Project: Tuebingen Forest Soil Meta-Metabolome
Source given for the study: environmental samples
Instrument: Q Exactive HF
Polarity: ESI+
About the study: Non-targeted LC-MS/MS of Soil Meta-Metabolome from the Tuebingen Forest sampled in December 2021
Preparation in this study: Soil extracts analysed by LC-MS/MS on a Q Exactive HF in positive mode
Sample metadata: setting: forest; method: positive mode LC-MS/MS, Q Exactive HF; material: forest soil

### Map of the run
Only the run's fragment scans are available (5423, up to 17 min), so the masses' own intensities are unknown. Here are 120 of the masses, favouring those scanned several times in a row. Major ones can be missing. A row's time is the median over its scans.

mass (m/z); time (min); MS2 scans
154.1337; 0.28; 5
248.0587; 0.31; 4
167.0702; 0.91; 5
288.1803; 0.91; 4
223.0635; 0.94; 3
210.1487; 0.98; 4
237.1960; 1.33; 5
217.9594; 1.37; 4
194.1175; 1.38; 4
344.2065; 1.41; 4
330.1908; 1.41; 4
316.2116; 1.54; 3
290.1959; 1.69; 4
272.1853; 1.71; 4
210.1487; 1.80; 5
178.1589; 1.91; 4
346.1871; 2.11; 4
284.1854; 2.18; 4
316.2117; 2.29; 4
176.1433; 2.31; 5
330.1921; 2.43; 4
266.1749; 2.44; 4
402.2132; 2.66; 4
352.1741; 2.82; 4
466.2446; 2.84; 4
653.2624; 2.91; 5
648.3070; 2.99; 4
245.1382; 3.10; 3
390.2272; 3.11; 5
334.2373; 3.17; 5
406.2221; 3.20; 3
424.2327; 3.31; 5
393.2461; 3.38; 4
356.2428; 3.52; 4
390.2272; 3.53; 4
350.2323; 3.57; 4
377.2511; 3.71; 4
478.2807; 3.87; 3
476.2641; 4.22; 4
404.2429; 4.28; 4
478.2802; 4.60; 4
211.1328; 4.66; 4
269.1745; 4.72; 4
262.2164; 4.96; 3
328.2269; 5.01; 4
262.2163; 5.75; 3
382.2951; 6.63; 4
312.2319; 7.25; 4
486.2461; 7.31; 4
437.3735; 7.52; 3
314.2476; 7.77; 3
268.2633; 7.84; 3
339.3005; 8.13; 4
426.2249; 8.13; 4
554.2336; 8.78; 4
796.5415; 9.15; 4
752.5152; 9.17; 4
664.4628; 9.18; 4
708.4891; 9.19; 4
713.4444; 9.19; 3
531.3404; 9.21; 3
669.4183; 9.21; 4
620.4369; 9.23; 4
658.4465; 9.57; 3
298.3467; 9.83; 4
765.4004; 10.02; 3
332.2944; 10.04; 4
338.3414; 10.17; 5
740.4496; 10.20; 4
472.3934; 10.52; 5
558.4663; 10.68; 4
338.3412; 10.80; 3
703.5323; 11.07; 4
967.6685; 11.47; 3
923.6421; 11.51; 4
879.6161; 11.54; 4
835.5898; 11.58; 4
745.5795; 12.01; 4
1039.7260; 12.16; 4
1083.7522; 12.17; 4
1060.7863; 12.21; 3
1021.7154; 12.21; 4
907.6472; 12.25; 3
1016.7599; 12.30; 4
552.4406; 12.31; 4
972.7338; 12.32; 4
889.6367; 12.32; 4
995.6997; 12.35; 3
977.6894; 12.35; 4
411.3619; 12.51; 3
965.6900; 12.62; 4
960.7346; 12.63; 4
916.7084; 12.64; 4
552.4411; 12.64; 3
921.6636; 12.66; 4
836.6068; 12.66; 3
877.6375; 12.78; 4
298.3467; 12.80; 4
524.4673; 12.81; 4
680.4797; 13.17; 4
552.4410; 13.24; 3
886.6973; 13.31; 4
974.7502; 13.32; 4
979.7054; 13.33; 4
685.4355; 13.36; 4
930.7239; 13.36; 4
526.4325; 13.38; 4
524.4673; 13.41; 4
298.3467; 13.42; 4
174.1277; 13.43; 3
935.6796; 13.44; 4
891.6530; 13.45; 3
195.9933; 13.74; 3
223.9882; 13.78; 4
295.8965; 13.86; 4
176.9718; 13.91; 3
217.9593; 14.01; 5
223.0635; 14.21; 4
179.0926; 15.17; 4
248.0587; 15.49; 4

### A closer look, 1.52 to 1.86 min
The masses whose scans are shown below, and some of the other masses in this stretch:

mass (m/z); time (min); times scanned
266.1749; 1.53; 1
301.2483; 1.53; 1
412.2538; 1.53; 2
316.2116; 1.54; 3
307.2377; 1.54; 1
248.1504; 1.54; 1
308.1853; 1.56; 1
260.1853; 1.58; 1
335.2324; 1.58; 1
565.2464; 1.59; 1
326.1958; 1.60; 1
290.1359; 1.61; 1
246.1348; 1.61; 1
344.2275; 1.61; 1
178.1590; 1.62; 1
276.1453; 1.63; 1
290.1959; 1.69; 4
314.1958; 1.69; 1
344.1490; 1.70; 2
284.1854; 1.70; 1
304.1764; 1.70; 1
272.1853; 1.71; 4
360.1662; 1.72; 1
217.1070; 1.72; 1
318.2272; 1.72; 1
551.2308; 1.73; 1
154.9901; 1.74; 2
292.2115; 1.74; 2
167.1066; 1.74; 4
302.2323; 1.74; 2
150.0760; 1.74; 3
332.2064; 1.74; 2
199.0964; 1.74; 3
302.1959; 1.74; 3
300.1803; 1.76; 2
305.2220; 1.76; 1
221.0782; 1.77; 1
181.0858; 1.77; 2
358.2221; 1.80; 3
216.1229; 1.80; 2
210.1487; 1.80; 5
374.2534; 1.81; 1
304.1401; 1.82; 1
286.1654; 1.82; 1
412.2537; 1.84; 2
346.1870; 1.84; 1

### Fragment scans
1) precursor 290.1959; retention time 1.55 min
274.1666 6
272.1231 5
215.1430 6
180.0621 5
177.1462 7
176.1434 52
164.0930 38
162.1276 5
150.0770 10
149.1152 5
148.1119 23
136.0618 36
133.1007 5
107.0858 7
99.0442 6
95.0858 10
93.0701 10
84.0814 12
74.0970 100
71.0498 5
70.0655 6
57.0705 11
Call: Best ion formula, uncertain: C14H28NO5+.
Annotated peaks: m/z 176.1434 C12H18N+ | m/z 162.1276 C11H16N+ | m/z 150.0770 C5H12NO4+ (C9H16O lost) | m/z 107.0858 C8H11+ | m/z 99.0442 C5H7O2+ (C9H21NO3 lost) | m/z 95.0858 C7H11+ (C7H17NO5 lost) | m/z 93.0701 C7H9+ | m/z 71.0498 C4H7O+ | m/z 57.0705 C4H9+

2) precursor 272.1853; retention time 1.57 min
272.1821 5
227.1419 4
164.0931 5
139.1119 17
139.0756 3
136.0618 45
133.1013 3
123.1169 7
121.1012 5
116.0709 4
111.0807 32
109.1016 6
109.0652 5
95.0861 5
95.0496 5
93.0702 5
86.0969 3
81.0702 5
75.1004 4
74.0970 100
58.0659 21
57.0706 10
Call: Composition C14H26NO4+; not identified further.
Annotated peaks: m/z 139.1119 C9H15O+ (C5H11NO3 lost) | m/z 111.0807 C7H11O+ (C7H15NO3 lost) | m/z 109.1016 C8H13+ (C6H13NO4 lost) | m/z 109.0652 C7H9O+ (C7H17NO3 lost) | m/z 95.0861 C7H11+ (C7H15NO4 lost) | m/z 95.0496 C6H7O+ (C8H19NO3 lost) | m/z 93.0702 C7H9+ (C7H17NO4 lost) | m/z 81.0702 C6H9+ (C8H17NO4 lost) | m/z 57.0706 C4H9+

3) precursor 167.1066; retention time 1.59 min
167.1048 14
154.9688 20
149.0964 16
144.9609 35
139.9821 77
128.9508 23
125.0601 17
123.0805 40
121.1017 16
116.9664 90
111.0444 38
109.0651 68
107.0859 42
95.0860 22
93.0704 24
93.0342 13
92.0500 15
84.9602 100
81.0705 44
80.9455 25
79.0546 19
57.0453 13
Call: Losses from the precursor: H2O to 149.0964, C3H6 to 125.0601, C4H8 to 111.0444, C2H4O2 to 107.0859. Low-mass fragments fit 149.0964 C10H13O+, 125.0601 C7H9O2+, 123.0805 C8H11O+, 111.0444 C6H7O2+, 109.0651 C7H9O+, 107.0859 C8H11+, 95.0860 C7H11+, 93.0704 C7H9+, 92.0500 C6H6N+, 81.0705 C6H9+, 79.0546 C6H7+.

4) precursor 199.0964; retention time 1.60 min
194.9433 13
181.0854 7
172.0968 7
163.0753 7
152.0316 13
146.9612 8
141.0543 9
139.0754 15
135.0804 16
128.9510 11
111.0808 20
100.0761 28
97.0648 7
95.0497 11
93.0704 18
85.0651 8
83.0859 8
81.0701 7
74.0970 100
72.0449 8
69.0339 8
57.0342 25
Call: Composition C10H15O4+; not identified further. Much of the strong signal is not assigned to this ion.

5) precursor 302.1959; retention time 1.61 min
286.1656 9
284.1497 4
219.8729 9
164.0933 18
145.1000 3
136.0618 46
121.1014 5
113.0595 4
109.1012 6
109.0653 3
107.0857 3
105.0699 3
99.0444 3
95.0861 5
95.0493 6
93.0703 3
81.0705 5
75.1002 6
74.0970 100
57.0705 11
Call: Composition C15H28NO5+; not identified further.
Annotated peaks: m/z 286.1656 C14H24NO5+ (CH4 lost) | m/z 109.1012 C8H13+ (C7H15NO5 lost) | m/z 95.0861 C7H11+ | m/z 95.0493 C6H7O+ | m/z 81.0705 C6H9+ | m/z 57.0705 C4H9+

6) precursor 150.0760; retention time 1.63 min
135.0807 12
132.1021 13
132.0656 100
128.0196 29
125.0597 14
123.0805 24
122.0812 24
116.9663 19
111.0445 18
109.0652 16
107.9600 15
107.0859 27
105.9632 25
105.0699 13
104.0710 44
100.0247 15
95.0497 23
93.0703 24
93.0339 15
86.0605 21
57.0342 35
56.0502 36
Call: Likely formula C5H11NO4 ([M+H]+, ion C5H12NO4+). Much of the strong signal is not assigned to this ion.

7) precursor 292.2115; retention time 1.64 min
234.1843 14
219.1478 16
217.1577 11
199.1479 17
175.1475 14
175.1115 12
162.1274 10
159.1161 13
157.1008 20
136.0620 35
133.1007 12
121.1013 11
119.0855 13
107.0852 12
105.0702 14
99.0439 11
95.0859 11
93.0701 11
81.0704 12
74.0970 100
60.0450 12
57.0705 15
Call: Best ion formula, uncertain: C14H30NO5+. A better scan would help confirm this.
Annotated peaks: m/z 175.1475 C13H19+ | m/z 175.1115 C12H15O+ | m/z 162.1274 C11H16N+ | m/z 119.0855 C9H11+ | m/z 107.0852 C8H11+ | m/z 105.0702 C8H9+ | m/z 99.0439 C5H7O2+ | m/z 95.0859 C7H11+ | m/z 93.0701 C7H9+ | m/z 81.0704 C6H9+ | m/z 74.0970 C4H12N+ | m/z 60.0450 C2H6NO+ | m/z 57.0705 C4H9+

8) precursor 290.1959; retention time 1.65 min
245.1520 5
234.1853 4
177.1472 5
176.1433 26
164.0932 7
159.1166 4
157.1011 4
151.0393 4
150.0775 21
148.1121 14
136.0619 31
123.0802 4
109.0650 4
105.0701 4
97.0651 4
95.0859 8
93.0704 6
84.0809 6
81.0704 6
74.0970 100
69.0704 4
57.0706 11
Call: Best ion formula, uncertain: C14H28NO5+.
Annotated peaks: m/z 176.1433 C12H18N+ | m/z 151.0393 C8H7O3+ | m/z 123.0802 C8H11O+ | m/z 109.0650 C7H9O+ | m/z 95.0859 C7H11+ (C7H17NO5 lost) | m/z 93.0704 C7H9+ | m/z 81.0704 C6H9+ | m/z 57.0706 C4H9+

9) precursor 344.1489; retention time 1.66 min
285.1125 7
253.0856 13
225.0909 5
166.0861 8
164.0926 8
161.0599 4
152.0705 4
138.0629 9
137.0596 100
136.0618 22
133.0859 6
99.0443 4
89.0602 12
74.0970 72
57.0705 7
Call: Best ion formula, uncertain: C19H22NO5+.
Annotated peaks: m/z 285.1125 C17H17O4+ (C2H5NO lost) | m/z 253.0856 C16H13O3+ (C3H9NO2 lost) | m/z 225.0909 C15H13O2+ (C4H9NO3 lost) | m/z 166.0861 C9H12NO2+ (C10H10O3 lost) | m/z 164.0926 C6H14NO4+ (C13H8O lost) | m/z 152.0705 C8H10NO2+ (C11H12O3 lost) | m/z 137.0596 C8H9O2+ | m/z 99.0443 C5H7O2+ | m/z 57.0705 C4H9+

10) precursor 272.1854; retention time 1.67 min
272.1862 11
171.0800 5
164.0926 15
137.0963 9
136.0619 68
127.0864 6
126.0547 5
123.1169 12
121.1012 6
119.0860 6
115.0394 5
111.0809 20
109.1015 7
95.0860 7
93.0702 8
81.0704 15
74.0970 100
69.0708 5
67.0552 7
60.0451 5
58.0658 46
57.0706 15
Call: Composition C14H26NO4+; not identified further.
Annotated peaks: m/z 272.1862 precursor | m/z 164.0926 C6H14NO4+ (C8H12 lost) | m/z 137.0963 C9H13O+ (C5H13NO3 lost) | m/z 119.0860 C9H11+ | m/z 115.0394 C5H7O3+ (C9H19NO lost) | m/z 111.0809 C7H11O+ (C7H15NO3 lost) | m/z 109.1015 C8H13+ (C6H13NO4 lost) | m/z 95.0860 C7H11+ (C7H15NO4 lost) | m/z 93.0702 C7H9+ (C7H17NO4 lost) | m/z 81.0704 C6H9+ (C8H17NO4 lost) | m/z 69.0708 C5H9+ | m/z 67.0552 C5H7+ | m/z 57.0706 C4H9+

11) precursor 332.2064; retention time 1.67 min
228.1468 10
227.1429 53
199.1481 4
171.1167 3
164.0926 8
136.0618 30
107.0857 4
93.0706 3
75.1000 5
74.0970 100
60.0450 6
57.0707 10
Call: Best ion formula, uncertain: C16H30NO6+. This ion alone may not settle the call.
Annotated peaks: m/z 164.0926 C6H14NO4+ (C10H16O2 lost) | m/z 107.0857 C8H11+ | m/z 74.0970 C4H12N+ | m/z 60.0450 C2H6NO+ | m/z 57.0707 C4H9+

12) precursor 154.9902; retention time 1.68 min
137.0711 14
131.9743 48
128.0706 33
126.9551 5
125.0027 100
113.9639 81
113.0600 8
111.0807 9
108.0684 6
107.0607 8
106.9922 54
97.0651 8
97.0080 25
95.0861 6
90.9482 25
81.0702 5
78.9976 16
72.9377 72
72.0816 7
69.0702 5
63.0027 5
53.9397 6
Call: Likely iron adduct ion: FeC4H7N2O+.

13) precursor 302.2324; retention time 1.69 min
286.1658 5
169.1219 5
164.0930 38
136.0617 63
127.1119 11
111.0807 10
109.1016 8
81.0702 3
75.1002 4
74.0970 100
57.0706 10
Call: Best ion formula, uncertain: C16H32NO4+.
Annotated peaks: m/z 169.1219 C10H17O2+ (C6H15NO2 lost) | m/z 127.1119 C8H15O+ (C8H17NO3 lost) | m/z 111.0807 C7H11O+ (C9H21NO3 lost) | m/z 109.1016 C8H13+ (C8H19NO4 lost) | m/z 57.0706 C4H9+

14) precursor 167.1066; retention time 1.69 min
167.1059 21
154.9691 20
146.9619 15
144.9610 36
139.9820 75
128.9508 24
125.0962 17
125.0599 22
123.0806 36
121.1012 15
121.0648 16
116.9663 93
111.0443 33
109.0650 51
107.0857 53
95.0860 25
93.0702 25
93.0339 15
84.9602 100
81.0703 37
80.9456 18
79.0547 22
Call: Likely formula C10H14O2 ([M+H]+, ion C10H15O2+).
Annotated peaks: m/z 167.1059 precursor | m/z 125.0962 C8H13O+ (C2H2O lost) | m/z 125.0599 C7H9O2+ (C3H6 lost) | m/z 123.0806 C8H11O+ (C2H4O lost) | m/z 121.0648 C8H9O+ (C2H6O lost) | m/z 111.0443 C6H7O2+ (C4H8 lost) | m/z 109.0650 C7H9O+ (C3H6O lost) | m/z 107.0857 C8H11+ (C2H4O2 lost) | m/z 95.0860 C7H11+ (C3H4O2 lost) | m/z 93.0702 C7H9+ (C3H6O2 lost) | m/z 93.0339 C6H5O+ (C4H10O lost) | m/z 81.0703 C6H9+ (C4H6O2 lost) | m/z 79.0547 C6H7+ (C4H8O2 lost)

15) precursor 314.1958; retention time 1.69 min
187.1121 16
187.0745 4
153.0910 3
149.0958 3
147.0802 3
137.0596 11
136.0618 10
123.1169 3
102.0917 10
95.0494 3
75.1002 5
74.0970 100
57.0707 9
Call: Composition C16H28NO5+; not identified further.
Annotated peaks: m/z 187.1121 C13H15O+ | m/z 137.0596 C8H9O2+ (C8H19NO3 lost) | m/z 57.0707 C4H9+

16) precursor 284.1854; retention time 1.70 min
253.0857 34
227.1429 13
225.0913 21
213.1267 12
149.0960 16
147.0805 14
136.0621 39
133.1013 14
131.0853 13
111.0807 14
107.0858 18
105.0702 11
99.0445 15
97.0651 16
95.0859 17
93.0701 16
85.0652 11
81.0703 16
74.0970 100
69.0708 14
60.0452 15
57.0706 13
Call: Composition C15H26NO4+; not identified further.
Annotated peaks: m/z 213.1267 C15H17O+ | m/z 149.0960 C10H13O+ (C5H13NO3 lost) | m/z 147.0805 C10H11O+ | m/z 111.0807 C7H11O+ (C8H15NO3 lost) | m/z 107.0858 C8H11+ (C7H15NO4 lost) | m/z 105.0702 C8H9+ (C7H17NO4 lost) | m/z 99.0445 C5H7O2+ (C10H19NO2 lost) | m/z 97.0651 C6H9O+ (C9H17NO3 lost) | m/z 95.0859 C7H11+ (C8H15NO4 lost) | m/z 93.0701 C7H9+ (C8H17NO4 lost) | m/z 85.0652 C5H9O+ (C10H17NO3 lost) | m/z 81.0703 C6H9+ | m/z 69.0708 C5H9+ | m/z 57.0706 C4H9+

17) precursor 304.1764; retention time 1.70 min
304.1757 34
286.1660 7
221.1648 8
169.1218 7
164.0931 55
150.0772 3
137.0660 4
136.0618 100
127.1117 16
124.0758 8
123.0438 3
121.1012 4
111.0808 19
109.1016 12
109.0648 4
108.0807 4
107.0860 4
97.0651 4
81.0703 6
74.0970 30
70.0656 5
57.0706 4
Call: Best ion formula, uncertain: C15H22N5O2+.
Annotated peaks: m/z 304.1757 precursor | m/z 286.1660 C15H20N5O+ (H2O lost) | m/z 221.1648 C13H21N2O+ (C2HN3O lost) | m/z 169.1218 C10H17O2+ (C5H5N5 lost) | m/z 164.0931 C7H10N5+ (C8H12O2 lost) | m/z 127.1117 C8H15O+ (C7H7N5O lost) | m/z 124.0758 C7H10NO+ (C8H12N4O lost) | m/z 111.0808 C7H11O+ (C8H11N5O lost) | m/z 109.1016 C8H13+ (C7H9N5O2 lost) | m/z 108.0807 C7H10N+ (C8H12N4O2 lost) | m/z 107.0860 C8H11+ (C7H11N5O2 lost) | m/z 81.0703 C6H9+ | m/z 74.0970 C4H12N+ | m/z 70.0656 C4H8N+

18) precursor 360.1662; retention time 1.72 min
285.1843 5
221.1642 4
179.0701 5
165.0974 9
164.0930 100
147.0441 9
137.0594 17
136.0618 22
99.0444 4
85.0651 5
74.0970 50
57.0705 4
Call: Low-mass fragments fit 164.0930 C7H10N5+, 85.0651 C5H9O+, 74.0970 C4H12N+. Tentative formulas, best first: C17H22N5O4+, score 0.49.

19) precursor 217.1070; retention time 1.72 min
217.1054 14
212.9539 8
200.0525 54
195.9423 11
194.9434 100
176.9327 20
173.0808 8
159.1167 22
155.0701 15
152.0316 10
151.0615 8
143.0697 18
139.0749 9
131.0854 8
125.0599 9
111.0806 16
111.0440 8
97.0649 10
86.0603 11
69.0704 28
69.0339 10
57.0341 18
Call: Composition C10H17O5+; not identified further. A better scan would help confirm this. Much of the strong signal is not assigned to this ion.

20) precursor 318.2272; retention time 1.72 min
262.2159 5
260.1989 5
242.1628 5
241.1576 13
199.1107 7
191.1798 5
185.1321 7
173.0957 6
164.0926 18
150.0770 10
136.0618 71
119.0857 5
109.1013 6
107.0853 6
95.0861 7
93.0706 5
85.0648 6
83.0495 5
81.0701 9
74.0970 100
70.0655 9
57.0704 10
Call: Best ion formula, uncertain: C16H32NO5+. A better scan would help confirm this.
Annotated peaks: m/z 191.1798 C14H23+ | m/z 185.1321 C14H17+ | m/z 173.0957 C12H13O+ | m/z 164.0926 C6H14NO4+ (C10H18O lost) | m/z 150.0770 C5H12NO4+ (C11H20O lost) | m/z 119.0857 C9H11+ | m/z 109.1013 C8H13+ | m/z 107.0853 C8H11+ | m/z 95.0861 C7H11+ | m/z 93.0706 C7H9+ | m/z 85.0648 C5H9O+ | m/z 83.0495 C5H7O+ | m/z 81.0701 C6H9+ | m/z 74.0970 C4H12N+ | m/z 70.0655 C4H8N+ | m/z 57.0704 C4H9+

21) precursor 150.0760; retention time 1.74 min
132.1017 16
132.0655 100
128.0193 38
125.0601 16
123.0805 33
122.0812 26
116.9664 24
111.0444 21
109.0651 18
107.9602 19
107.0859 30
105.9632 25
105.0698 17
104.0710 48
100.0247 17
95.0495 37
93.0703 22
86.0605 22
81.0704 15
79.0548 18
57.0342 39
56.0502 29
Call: Likely formula C5H11NO4 ([M+H]+, ion C5H12NO4+). Much of the strong signal is not assigned to this ion.

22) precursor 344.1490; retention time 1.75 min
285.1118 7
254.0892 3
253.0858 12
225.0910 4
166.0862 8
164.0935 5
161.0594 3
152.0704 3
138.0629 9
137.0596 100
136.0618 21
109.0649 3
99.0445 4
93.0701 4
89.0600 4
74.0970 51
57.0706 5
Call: Best ion formula, uncertain: C19H22NO5+.
Annotated peaks: m/z 285.1118 C17H17O4+ (C2H5NO lost) | m/z 253.0858 C16H13O3+ (C3H9NO2 lost) | m/z 225.0910 C15H13O2+ (C4H9NO3 lost) | m/z 166.0862 C9H12NO2+ (C10H10O3 lost) | m/z 137.0596 C8H9O2+ | m/z 57.0706 C4H9+

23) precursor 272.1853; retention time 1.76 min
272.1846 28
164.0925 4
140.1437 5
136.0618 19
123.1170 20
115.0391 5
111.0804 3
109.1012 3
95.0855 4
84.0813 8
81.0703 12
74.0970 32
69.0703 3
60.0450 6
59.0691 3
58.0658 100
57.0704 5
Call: Likely formula C14H25NO4 ([M+H]+, ion C14H26NO4+).
Ranked candidates for C14H25NO4 [M+H]+: CC1(C)CC(OC(=O)CCCC(=O)O)CC(C)(C)N1 0.41 | COC(=O)CCC(=O)OC1CC(C)(C)NC(C)(C)C1 0.19 | CC(CC(=O)OC1CC(C)(C)NC(C)(C)C1)C(=O)O 0.04 | other 0.36
Annotated peaks: m/z 272.1846 precursor | m/z 140.1437 C9H18N+ (C5H8O4 lost) | m/z 115.0391 C5H7O3+ (C9H19NO lost) | m/z 84.0813 C5H10N+ (C9H16O4 lost) | m/z 81.0703 C6H9+ (C8H17NO4 lost) | m/z 74.0970 C4H12N+ (C10H14O4 lost) | m/z 60.0450 C2H6NO+ | m/z 58.0658 C3H8N+ | m/z 57.0704 C4H9+

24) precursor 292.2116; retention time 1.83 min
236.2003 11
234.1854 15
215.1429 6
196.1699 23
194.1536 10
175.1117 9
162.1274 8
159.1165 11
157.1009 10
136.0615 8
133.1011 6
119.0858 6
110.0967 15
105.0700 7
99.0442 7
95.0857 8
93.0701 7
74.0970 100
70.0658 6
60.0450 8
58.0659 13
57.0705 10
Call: Best ion formula, uncertain: C14H30NO5+.
Annotated peaks: m/z 196.1699 C12H22NO+ | m/z 194.1536 C12H20NO+ | m/z 175.1117 C12H15O+ | m/z 162.1274 C11H16N+ | m/z 119.0858 C9H11+ | m/z 110.0967 C7H12N+ | m/z 105.0700 C8H9+ | m/z 99.0442 C5H7O2+ | m/z 95.0857 C7H11+ | m/z 93.0701 C7H9+ | m/z 74.0970 C4H12N+ | m/z 70.0658 C4H8N+ | m/z 60.0450 C2H6NO+ | m/z 58.0659 C3H8N+ | m/z 57.0705 C4H9+

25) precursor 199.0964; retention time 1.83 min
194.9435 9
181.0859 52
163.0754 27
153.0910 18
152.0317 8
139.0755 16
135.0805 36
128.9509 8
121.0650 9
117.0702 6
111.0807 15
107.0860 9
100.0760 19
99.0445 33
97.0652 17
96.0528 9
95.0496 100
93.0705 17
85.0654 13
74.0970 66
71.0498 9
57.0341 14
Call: Likely formula C10H14O4 ([M+H]+, ion C10H15O4+).
Annotated peaks: m/z 181.0859 C10H13O3+ (H2O lost) | m/z 163.0754 C10H11O2+ (2 H2O lost) | m/z 153.0910 C9H13O2+ (CH2O2 lost) | m/z 139.0755 C8H11O2+ (C2H4O2 lost) | m/z 135.0805 C9H11O+ (CH2O2 + H2O lost) | m/z 121.0650 C8H9O+ (C2H6O3 lost) | m/z 117.0702 C9H9+ | m/z 111.0807 C7H11O+ (C3H4O3 lost) | m/z 107.0860 C8H11+ (C2H4O4 lost) | m/z 99.0445 C5H7O2+ (C5H8O2 lost) | m/z 97.0652 C6H9O+ (C4H6O3 lost) | m/z 95.0496 C6H7O+ (C4H8O3 lost) | m/z 93.0705 C7H9+ (C3H6O4 lost) | m/z 85.0654 C5H9O+ (C5H6O3 lost) | m/z 71.0498 C4H7O+ (C6H8O3 lost) | m/z 57.0341 C3H5O+ (C7H10O3 lost)

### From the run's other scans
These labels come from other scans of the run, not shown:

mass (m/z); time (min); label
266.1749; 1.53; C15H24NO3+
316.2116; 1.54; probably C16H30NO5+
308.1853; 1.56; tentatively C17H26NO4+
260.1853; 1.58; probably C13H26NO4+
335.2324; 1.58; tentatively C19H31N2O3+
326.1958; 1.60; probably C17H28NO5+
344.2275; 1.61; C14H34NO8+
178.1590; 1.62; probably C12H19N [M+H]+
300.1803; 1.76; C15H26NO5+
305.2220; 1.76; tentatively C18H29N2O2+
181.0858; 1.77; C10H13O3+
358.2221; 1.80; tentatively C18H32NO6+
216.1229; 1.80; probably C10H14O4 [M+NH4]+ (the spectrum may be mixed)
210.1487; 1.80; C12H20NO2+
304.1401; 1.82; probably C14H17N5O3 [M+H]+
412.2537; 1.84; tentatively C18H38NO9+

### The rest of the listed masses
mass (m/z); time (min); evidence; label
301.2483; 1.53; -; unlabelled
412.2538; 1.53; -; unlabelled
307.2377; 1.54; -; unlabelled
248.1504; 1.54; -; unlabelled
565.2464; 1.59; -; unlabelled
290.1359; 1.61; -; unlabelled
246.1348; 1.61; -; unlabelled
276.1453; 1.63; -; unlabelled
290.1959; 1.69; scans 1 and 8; tentatively C14H28NO5+
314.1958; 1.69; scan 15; C16H28NO5+
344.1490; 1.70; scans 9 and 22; tentatively C19H22NO5+
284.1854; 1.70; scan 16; C15H26NO4+
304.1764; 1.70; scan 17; tentatively C15H22N5O2+
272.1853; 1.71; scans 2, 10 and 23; probably C14H25NO4 [M+H]+
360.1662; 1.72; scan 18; unlabelled
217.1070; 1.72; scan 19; probably C10H17O5+ (the spectrum may be mixed)
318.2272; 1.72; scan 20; tentatively C16H32NO5+
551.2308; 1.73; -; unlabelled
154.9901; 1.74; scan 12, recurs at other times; probably an iron adduct ion (perhaps background, or a peak's tail)
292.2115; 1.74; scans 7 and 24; tentatively C14H30NO5+
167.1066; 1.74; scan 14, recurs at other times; probably C10H14O2 [M+H]+ (perhaps background, or a peak's tail)
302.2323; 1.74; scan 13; tentatively C16H32NO4+
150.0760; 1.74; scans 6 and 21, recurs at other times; probably C5H11NO4 [M+H]+ (the spectrum may be mixed) (perhaps background, or a peak's tail)
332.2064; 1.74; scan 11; tentatively C16H30NO6+
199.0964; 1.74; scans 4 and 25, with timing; probably [M+H]+ of the molecule that gives 216.1229 (C10H14O4)
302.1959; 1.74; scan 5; C15H28NO5+
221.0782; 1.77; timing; probably [M+Na]+ of the molecule that gives 216.1229 (C10H14O4)
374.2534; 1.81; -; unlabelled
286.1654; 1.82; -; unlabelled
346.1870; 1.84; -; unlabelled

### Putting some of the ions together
- At 1.80 min, 3 masses probably come from one molecule, C10H14O4: 216.1229 [M+NH4]+, 199.0964 [M+H]+ and 221.0782 [M+Na]+.